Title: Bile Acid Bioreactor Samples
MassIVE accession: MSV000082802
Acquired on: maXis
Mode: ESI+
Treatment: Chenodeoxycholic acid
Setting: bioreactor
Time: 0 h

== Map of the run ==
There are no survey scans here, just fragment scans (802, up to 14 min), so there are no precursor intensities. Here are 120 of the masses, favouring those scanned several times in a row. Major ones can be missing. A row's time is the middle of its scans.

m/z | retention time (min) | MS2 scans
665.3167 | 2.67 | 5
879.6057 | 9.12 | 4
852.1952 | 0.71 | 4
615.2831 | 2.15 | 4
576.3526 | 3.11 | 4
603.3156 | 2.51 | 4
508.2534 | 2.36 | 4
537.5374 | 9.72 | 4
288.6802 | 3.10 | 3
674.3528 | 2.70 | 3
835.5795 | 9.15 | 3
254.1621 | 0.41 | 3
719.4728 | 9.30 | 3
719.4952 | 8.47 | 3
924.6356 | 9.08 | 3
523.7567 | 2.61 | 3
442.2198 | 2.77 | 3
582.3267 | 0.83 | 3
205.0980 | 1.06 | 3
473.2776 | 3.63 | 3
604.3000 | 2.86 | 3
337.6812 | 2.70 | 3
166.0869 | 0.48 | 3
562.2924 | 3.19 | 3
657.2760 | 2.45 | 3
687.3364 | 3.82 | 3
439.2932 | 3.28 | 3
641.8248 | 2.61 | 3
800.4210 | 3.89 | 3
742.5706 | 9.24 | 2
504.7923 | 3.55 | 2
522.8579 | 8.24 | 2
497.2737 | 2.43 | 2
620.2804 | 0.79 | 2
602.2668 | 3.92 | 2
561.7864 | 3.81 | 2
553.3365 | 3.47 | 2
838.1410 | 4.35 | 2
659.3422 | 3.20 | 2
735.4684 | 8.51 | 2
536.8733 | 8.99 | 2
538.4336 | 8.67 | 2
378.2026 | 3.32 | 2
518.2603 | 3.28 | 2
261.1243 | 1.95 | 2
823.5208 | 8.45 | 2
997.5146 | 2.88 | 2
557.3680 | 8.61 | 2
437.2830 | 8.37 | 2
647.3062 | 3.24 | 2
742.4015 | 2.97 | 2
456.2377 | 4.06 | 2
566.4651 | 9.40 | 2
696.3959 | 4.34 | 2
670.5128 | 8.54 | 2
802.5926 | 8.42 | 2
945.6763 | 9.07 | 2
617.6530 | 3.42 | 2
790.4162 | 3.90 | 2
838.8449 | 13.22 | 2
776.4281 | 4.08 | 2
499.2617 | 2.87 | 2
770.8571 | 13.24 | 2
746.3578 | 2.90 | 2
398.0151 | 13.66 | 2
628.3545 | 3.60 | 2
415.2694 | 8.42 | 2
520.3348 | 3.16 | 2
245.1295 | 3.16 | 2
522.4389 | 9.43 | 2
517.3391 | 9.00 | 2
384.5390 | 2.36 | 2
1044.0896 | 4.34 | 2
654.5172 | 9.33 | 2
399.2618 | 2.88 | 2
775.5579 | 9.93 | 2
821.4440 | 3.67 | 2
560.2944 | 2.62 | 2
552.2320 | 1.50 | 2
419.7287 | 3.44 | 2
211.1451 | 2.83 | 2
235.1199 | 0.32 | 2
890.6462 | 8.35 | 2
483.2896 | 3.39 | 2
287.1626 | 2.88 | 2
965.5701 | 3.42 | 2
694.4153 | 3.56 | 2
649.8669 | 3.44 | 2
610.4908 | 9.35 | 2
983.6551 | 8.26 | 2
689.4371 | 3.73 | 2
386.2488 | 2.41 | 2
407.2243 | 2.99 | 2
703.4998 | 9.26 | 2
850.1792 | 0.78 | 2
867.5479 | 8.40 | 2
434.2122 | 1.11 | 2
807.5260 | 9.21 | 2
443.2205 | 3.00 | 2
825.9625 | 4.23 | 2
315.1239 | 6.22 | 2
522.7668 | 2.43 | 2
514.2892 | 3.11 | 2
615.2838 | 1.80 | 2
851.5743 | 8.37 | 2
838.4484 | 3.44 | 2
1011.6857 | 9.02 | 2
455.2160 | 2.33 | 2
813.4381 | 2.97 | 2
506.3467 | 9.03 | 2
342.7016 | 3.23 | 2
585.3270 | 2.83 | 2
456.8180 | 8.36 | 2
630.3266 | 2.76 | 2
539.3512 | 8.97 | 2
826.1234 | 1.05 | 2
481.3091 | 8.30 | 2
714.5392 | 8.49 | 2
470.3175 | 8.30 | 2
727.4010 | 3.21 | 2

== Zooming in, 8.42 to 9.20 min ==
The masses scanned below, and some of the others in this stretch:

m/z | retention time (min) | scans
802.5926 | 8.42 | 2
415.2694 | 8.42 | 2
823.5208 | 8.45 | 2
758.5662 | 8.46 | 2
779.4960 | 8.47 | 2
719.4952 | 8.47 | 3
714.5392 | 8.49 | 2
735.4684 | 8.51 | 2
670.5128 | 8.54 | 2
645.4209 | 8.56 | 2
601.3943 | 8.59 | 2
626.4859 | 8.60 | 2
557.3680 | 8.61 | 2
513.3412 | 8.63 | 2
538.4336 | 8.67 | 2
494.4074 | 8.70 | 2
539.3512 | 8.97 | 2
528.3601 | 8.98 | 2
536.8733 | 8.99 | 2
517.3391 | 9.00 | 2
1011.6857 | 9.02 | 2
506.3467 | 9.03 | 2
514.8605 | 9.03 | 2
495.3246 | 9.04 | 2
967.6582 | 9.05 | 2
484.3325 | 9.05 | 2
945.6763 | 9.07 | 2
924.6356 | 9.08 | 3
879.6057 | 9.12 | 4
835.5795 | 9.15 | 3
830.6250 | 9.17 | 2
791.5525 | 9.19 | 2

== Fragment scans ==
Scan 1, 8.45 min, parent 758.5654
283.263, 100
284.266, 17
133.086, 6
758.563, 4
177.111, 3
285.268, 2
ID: Likely CCCCCCCCCCCCCCCC(=O)OCCOCCOCCOCCOCCOCCOCCOCCOCCOCCOCCO or a close isomer (C38H76O13, [M+NH4]+). Estimated probability 0.72. Class: Fatty Acyls.
Annotated peaks:
m/z 133.086 C6H13O3+
m/z 283.263 C18H35O2+
m/z 758.563 precursor

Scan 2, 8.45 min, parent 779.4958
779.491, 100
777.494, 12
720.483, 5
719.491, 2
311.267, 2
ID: Comes out with scan 1, and the two masses fit one molecule, C38H76O13, as [M+NH4]+ there and [M+K]+ here. So this ion is probably C38H76KO13+.

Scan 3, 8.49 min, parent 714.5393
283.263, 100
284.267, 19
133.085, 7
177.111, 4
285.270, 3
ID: Likely CCCCCCCCCCCCCCCC(=O)OCCOCCOCCOCCOCCOCCOCCOCCOCCOCCO or a close isomer (C36H72O12, [M+NH4]+). Estimated probability 0.74. Class: Fatty Acyls.
Annotated peaks:
m/z 133.085 C6H13O3+
m/z 177.111 C8H17O4+
m/z 283.263 C18H35O2+

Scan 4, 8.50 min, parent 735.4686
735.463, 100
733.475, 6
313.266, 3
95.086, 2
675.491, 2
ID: Elutes with scan 3, and together they fit one molecule, C36H72O12, as [M+NH4]+ there and [M+K]+ here. So this ion is probably C36H72KO12+.

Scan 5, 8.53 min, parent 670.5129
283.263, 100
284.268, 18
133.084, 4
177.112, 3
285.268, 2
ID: Likely CCCCCCCCCCCCCCCC(=O)OCCOCCOCCOCCOCCOCCOCCOCCOCCO or a close isomer (C34H68O11, [M+NH4]+). Estimated probability 0.71.
Annotated peaks:
m/z 283.263 C18H35O2+

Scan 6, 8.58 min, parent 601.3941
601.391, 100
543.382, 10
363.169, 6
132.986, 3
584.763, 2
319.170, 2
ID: Tentatively CCCCCCCCCCCCCCCC(=O)OCCOCCOCCOCCOCCOCCOCC(=O)O or a related isomer (C30H58O10, [M+Na]+). This scan alone may not settle the call. Estimated probability 0.68.
Annotated peaks:
m/z 363.169 C16H27O9+
m/z 543.382 C28H56NaO8+
m/z 601.391 precursor

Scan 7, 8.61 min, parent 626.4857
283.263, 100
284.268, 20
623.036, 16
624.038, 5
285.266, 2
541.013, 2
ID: Tentatively CCCCCCCCCCCCCCCC(=O)OCCOCCOCCOCCOCCOCCOCCOCCO or a related isomer (C32H64O10, [M+NH4]+). Estimated probability 0.70.
Annotated peaks:
m/z 283.263 C18H35O2+

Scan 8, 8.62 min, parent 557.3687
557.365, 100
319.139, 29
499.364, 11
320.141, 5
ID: Likely CCCCCCCCCCCCCCCC(=O)OCCOCCOCCOCCOCCOCC(=O)O or a close isomer (C28H54O9, [M+Na]+). Estimated probability 0.74.

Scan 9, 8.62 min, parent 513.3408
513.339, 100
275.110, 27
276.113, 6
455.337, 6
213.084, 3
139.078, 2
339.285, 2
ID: Likely CCCCCCCCCCCCCCCC(=O)OCCOCCOCCOCCOCC(=O)O or a close isomer (C26H50O8, [M+Na]+). Estimated probability 0.76.
Annotated peaks:
m/z 339.285 C19H40NaO3+
m/z 513.339 precursor

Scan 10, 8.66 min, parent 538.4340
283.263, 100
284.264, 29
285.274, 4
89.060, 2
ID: Likely CCCCCCCCCCCCCCCC(=O)OCCOCCOCCOCCOCCOCCO or a close isomer (C28H56O8, [M+NH4]+). Estimated probability 0.72.
Annotated peaks:
m/z 283.263 C18H35O2+

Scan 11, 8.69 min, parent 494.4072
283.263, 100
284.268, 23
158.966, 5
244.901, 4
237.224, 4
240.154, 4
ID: Ion formula C26H56NO7+; adduct and structure open. Much of the strong signal is not assigned to this ion.

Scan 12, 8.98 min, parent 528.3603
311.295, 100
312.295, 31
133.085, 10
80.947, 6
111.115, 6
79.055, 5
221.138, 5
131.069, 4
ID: Low-mass fragments fit 111.115 C8H15+. Candidate ion formulas, none certain: C25H56NO6P2+ 0.13. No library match.

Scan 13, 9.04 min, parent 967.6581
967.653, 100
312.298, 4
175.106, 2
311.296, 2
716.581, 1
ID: Best ion formula, uncertain: C48H96NaO17+. This ion alone may not settle the call.

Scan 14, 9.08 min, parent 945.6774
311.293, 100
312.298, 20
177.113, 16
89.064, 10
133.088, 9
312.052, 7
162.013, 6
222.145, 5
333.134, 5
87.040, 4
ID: Best ion formula, uncertain: C48H97O17+. Estimated probability 0.80.
Annotated peaks:
m/z 133.088 C6H13O3+
m/z 177.113 C8H17O4+
m/z 311.293 C20H39O2+
m/z 333.134 C18H21O6+

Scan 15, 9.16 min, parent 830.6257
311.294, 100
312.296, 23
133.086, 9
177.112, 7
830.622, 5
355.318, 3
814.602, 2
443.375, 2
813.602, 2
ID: Likely CCCCCCCCCCCCCCCCCC(=O)OCCOCCOCCOCCOCCOCCOCCOCCOCCOCCOCCOCCO or a close isomer (C42H84O14, [M+NH4]+). Estimated probability 0.71.
Annotated peaks:
m/z 133.086 C6H13O3+
m/z 177.112 C8H17O4+
m/z 311.294 C20H39O2+
m/z 830.622 precursor

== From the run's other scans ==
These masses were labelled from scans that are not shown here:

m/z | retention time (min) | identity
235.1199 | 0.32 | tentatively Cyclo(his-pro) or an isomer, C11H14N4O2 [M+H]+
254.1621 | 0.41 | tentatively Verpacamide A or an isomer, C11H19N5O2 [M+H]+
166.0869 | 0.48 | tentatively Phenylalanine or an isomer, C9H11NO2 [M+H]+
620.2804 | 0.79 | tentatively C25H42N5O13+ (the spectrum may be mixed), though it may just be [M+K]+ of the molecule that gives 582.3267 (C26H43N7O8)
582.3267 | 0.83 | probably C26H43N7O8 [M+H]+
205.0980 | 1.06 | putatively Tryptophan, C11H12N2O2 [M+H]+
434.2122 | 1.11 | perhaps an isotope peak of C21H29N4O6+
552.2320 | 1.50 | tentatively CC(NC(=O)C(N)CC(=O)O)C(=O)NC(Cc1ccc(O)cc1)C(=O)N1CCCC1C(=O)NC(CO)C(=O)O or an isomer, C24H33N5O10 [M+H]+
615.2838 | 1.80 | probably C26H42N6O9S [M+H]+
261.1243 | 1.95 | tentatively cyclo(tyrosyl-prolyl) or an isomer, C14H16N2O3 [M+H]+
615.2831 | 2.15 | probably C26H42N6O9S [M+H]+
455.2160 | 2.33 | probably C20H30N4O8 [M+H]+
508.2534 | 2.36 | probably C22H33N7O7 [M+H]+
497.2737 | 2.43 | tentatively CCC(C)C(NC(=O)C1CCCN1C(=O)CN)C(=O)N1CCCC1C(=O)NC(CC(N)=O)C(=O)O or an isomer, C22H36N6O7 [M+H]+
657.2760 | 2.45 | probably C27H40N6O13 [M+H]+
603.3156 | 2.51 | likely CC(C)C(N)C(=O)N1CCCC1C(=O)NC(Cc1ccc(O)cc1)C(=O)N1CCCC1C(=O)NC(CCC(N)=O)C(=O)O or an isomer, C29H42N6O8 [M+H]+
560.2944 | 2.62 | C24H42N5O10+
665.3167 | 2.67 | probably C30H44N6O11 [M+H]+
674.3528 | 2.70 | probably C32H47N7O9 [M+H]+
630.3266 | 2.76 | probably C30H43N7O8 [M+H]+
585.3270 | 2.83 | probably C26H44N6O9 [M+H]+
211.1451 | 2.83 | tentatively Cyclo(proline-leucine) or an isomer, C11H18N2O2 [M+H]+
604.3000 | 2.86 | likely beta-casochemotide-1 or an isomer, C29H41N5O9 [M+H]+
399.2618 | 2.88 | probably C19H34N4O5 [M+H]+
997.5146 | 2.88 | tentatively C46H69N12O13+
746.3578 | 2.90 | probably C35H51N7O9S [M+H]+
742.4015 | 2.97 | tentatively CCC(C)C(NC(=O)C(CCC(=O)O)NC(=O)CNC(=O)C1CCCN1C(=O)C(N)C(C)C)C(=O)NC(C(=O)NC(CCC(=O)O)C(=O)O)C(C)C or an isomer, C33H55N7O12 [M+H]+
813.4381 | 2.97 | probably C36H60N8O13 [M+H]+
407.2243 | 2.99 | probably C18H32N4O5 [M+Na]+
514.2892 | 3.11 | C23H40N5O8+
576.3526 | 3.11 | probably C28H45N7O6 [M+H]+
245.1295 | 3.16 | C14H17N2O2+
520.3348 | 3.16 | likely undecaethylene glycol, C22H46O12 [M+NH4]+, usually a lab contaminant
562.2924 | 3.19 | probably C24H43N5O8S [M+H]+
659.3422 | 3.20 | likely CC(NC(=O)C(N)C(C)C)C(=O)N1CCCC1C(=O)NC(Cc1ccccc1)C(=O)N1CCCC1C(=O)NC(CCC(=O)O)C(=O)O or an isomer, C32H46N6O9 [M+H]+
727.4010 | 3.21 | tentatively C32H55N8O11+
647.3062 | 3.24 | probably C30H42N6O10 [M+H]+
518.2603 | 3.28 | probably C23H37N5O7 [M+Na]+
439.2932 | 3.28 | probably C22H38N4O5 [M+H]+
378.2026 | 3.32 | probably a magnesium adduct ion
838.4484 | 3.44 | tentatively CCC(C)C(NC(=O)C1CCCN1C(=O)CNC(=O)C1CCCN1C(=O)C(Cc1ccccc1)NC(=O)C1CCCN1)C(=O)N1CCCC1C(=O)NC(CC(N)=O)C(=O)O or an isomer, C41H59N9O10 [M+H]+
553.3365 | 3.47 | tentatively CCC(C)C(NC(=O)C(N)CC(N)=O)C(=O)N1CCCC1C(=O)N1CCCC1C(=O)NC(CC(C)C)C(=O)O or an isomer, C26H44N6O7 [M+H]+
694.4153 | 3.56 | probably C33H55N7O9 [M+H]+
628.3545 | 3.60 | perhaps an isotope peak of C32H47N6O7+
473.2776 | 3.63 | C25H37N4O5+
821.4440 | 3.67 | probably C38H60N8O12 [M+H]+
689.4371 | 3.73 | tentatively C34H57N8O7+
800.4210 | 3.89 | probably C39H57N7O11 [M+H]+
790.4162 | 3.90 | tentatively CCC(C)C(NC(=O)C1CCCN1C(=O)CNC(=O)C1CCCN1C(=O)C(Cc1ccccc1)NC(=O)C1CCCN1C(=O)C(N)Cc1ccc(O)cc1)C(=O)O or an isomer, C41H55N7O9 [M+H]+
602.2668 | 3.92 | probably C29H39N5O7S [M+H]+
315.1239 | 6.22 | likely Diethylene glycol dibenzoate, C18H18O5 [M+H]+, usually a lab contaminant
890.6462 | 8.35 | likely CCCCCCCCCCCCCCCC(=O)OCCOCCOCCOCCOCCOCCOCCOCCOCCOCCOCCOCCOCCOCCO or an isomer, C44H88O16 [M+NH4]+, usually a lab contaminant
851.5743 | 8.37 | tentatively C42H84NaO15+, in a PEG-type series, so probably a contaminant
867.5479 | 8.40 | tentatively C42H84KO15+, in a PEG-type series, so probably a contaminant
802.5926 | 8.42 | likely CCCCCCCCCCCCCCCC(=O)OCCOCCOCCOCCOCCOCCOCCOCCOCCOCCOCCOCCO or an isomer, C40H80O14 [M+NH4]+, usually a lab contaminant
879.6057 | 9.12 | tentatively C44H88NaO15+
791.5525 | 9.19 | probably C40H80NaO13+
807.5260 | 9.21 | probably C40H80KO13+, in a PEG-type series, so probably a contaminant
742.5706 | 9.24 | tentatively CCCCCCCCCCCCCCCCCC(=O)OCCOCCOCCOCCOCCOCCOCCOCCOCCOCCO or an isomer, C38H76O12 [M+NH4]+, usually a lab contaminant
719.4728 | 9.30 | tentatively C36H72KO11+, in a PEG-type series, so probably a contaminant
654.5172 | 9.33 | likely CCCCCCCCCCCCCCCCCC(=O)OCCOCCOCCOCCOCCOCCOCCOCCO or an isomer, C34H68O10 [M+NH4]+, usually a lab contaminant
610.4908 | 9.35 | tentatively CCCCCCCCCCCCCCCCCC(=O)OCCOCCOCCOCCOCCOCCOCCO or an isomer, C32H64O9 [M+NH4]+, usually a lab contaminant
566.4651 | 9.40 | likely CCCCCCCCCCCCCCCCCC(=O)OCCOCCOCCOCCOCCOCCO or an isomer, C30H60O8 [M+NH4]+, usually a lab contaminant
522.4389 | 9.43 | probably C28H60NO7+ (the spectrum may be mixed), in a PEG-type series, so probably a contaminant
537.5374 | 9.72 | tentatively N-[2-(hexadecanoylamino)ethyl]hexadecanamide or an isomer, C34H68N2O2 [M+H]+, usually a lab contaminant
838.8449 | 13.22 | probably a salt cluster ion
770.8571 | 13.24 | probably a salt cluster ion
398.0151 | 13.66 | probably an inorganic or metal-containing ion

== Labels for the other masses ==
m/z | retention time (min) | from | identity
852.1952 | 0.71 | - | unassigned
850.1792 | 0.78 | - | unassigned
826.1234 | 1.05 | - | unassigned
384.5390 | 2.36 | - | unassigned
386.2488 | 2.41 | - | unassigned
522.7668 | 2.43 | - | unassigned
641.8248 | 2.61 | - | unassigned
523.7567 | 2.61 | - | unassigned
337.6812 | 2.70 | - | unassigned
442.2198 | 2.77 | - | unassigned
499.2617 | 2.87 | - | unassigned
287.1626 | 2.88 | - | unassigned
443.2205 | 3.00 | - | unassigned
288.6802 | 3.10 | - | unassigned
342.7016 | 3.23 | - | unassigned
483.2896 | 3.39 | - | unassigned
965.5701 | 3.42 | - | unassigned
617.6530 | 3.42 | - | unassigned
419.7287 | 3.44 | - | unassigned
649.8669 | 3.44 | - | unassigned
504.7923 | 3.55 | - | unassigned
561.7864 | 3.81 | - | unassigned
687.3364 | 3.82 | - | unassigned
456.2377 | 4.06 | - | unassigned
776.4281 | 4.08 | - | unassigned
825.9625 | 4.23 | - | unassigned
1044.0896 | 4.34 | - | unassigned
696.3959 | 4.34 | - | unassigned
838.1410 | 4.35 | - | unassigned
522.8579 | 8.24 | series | likely a PEG-type polymer or detergent, in a series with steps of C2H4O
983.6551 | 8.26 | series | likely a PEG-type polymer or detergent, in a series with steps of C2H4O
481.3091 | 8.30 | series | likely a PEG-type polymer or detergent, in a series with steps of C2H4O
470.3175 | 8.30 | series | likely a PEG-type polymer or detergent, in a series with steps of C2H4O
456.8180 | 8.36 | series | likely a PEG-type polymer or detergent, in a series with steps of C2H4O
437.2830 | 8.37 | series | likely a PEG-type polymer or detergent, in a series with steps of C2H4O
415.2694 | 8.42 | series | likely a PEG-type polymer or detergent, in a series with steps of C2H4O
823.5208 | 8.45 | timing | probably [M+K]+ of the molecule that gives 802.5926 (C40H80O14), usually a lab contaminant
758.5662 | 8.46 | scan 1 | likely CCCCCCCCCCCCCCCC(=O)OCCOCCOCCOCCOCCOCCOCCOCCOCCOCCOCCO or an isomer, C38H76O13 [M+NH4]+, usually a lab contaminant
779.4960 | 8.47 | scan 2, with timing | probably [M+K]+ of the molecule that gives 758.5662 (C38H76O13), usually a lab contaminant
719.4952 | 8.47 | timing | probably [M+Na]+ of the molecule that gives 714.5392 (C36H72O12), usually a lab contaminant
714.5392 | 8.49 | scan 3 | likely CCCCCCCCCCCCCCCC(=O)OCCOCCOCCOCCOCCOCCOCCOCCOCCOCCO or an isomer, C36H72O12 [M+NH4]+, usually a lab contaminant
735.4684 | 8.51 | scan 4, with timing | probably [M+K]+ of the molecule that gives 714.5392 (C36H72O12), usually a lab contaminant
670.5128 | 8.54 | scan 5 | likely CCCCCCCCCCCCCCCC(=O)OCCOCCOCCOCCOCCOCCOCCOCCOCCO or an isomer, C34H68O11 [M+NH4]+, usually a lab contaminant
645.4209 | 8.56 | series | likely a PEG-type polymer or detergent, in a series with steps of C2H4O
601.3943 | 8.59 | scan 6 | tentatively CCCCCCCCCCCCCCCC(=O)OCCOCCOCCOCCOCCOCCOCC(=O)O or an isomer, C30H58O10 [M+Na]+, usually a lab contaminant
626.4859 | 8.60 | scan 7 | tentatively CCCCCCCCCCCCCCCC(=O)OCCOCCOCCOCCOCCOCCOCCOCCO or an isomer, C32H64O10 [M+NH4]+, usually a lab contaminant
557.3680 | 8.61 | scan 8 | likely CCCCCCCCCCCCCCCC(=O)OCCOCCOCCOCCOCCOCC(=O)O or an isomer, C28H54O9 [M+Na]+, usually a lab contaminant
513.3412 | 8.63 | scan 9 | likely CCCCCCCCCCCCCCCC(=O)OCCOCCOCCOCCOCC(=O)O or an isomer, C26H50O8 [M+Na]+, usually a lab contaminant
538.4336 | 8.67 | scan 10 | likely CCCCCCCCCCCCCCCC(=O)OCCOCCOCCOCCOCCOCCO or an isomer, C28H56O8 [M+NH4]+, usually a lab contaminant
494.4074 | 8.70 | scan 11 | probably C26H56NO7+ (the spectrum may be mixed), in a PEG-type series, so probably a contaminant
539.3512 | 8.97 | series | likely a PEG-type polymer or detergent, in a series with steps of C2H4O
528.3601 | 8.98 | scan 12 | unassigned
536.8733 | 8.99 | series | likely a PEG-type polymer or detergent, in a series with steps of C2H4O
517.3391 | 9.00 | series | likely a PEG-type polymer or detergent, in a series with steps of C2H4O
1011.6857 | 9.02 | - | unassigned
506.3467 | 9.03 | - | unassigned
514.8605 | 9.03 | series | likely a PEG-type polymer or detergent, in a series with steps of C2H4O
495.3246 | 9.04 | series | likely a PEG-type polymer or detergent, in a series with steps of C2H4O
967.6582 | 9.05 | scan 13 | tentatively C48H96NaO17+
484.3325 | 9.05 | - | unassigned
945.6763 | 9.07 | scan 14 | tentatively C48H97O17+
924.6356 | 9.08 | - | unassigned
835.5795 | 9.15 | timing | probably [M+Na]+ of the molecule that gives 830.6250 (C42H84O14), usually a lab contaminant
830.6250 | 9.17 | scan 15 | likely CCCCCCCCCCCCCCCCCC(=O)OCCOCCOCCOCCOCCOCCOCCOCCOCCOCCOCCOCCO or an isomer, C42H84O14 [M+NH4]+, usually a lab contaminant
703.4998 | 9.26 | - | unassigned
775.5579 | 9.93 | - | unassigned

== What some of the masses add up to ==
- At 8.42 min, 2 masses probably come from one molecule, likely CCCCCCCCCCCCCCCC(=O)OCCOCCOCCOCCOCCOCCOCCOCCOCCOCCOCCOCCO or an isomer (C40H80O14), usually a lab contaminant: 802.5926 [M+NH4]+ and 823.5208 [M+K]+.
- At 8.46 min, 2 masses probably come from one molecule, likely CCCCCCCCCCCCCCCC(=O)OCCOCCOCCOCCOCCOCCOCCOCCOCCOCCOCCO or an isomer (C38H76O13), usually a lab contaminant: 758.5662 [M+NH4]+ and 779.4960 [M+K]+.
- At 8.49 min, 3 masses probably come from one molecule, likely CCCCCCCCCCCCCCCC(=O)OCCOCCOCCOCCOCCOCCOCCOCCOCCOCCO or an isomer (C36H72O12), usually a lab contaminant: 714.5392 [M+NH4]+, 719.4952 [M+Na]+ and 735.4684 [M+K]+.
- At 9.17 min, 2 masses probably come from one molecule, likely CCCCCCCCCCCCCCCCCC(=O)OCCOCCOCCOCCOCCOCCOCCOCCOCCOCCOCCOCCO or an isomer (C42H84O14), usually a lab contaminant: 830.6250 [M+NH4]+ and 835.5795 [M+Na]+.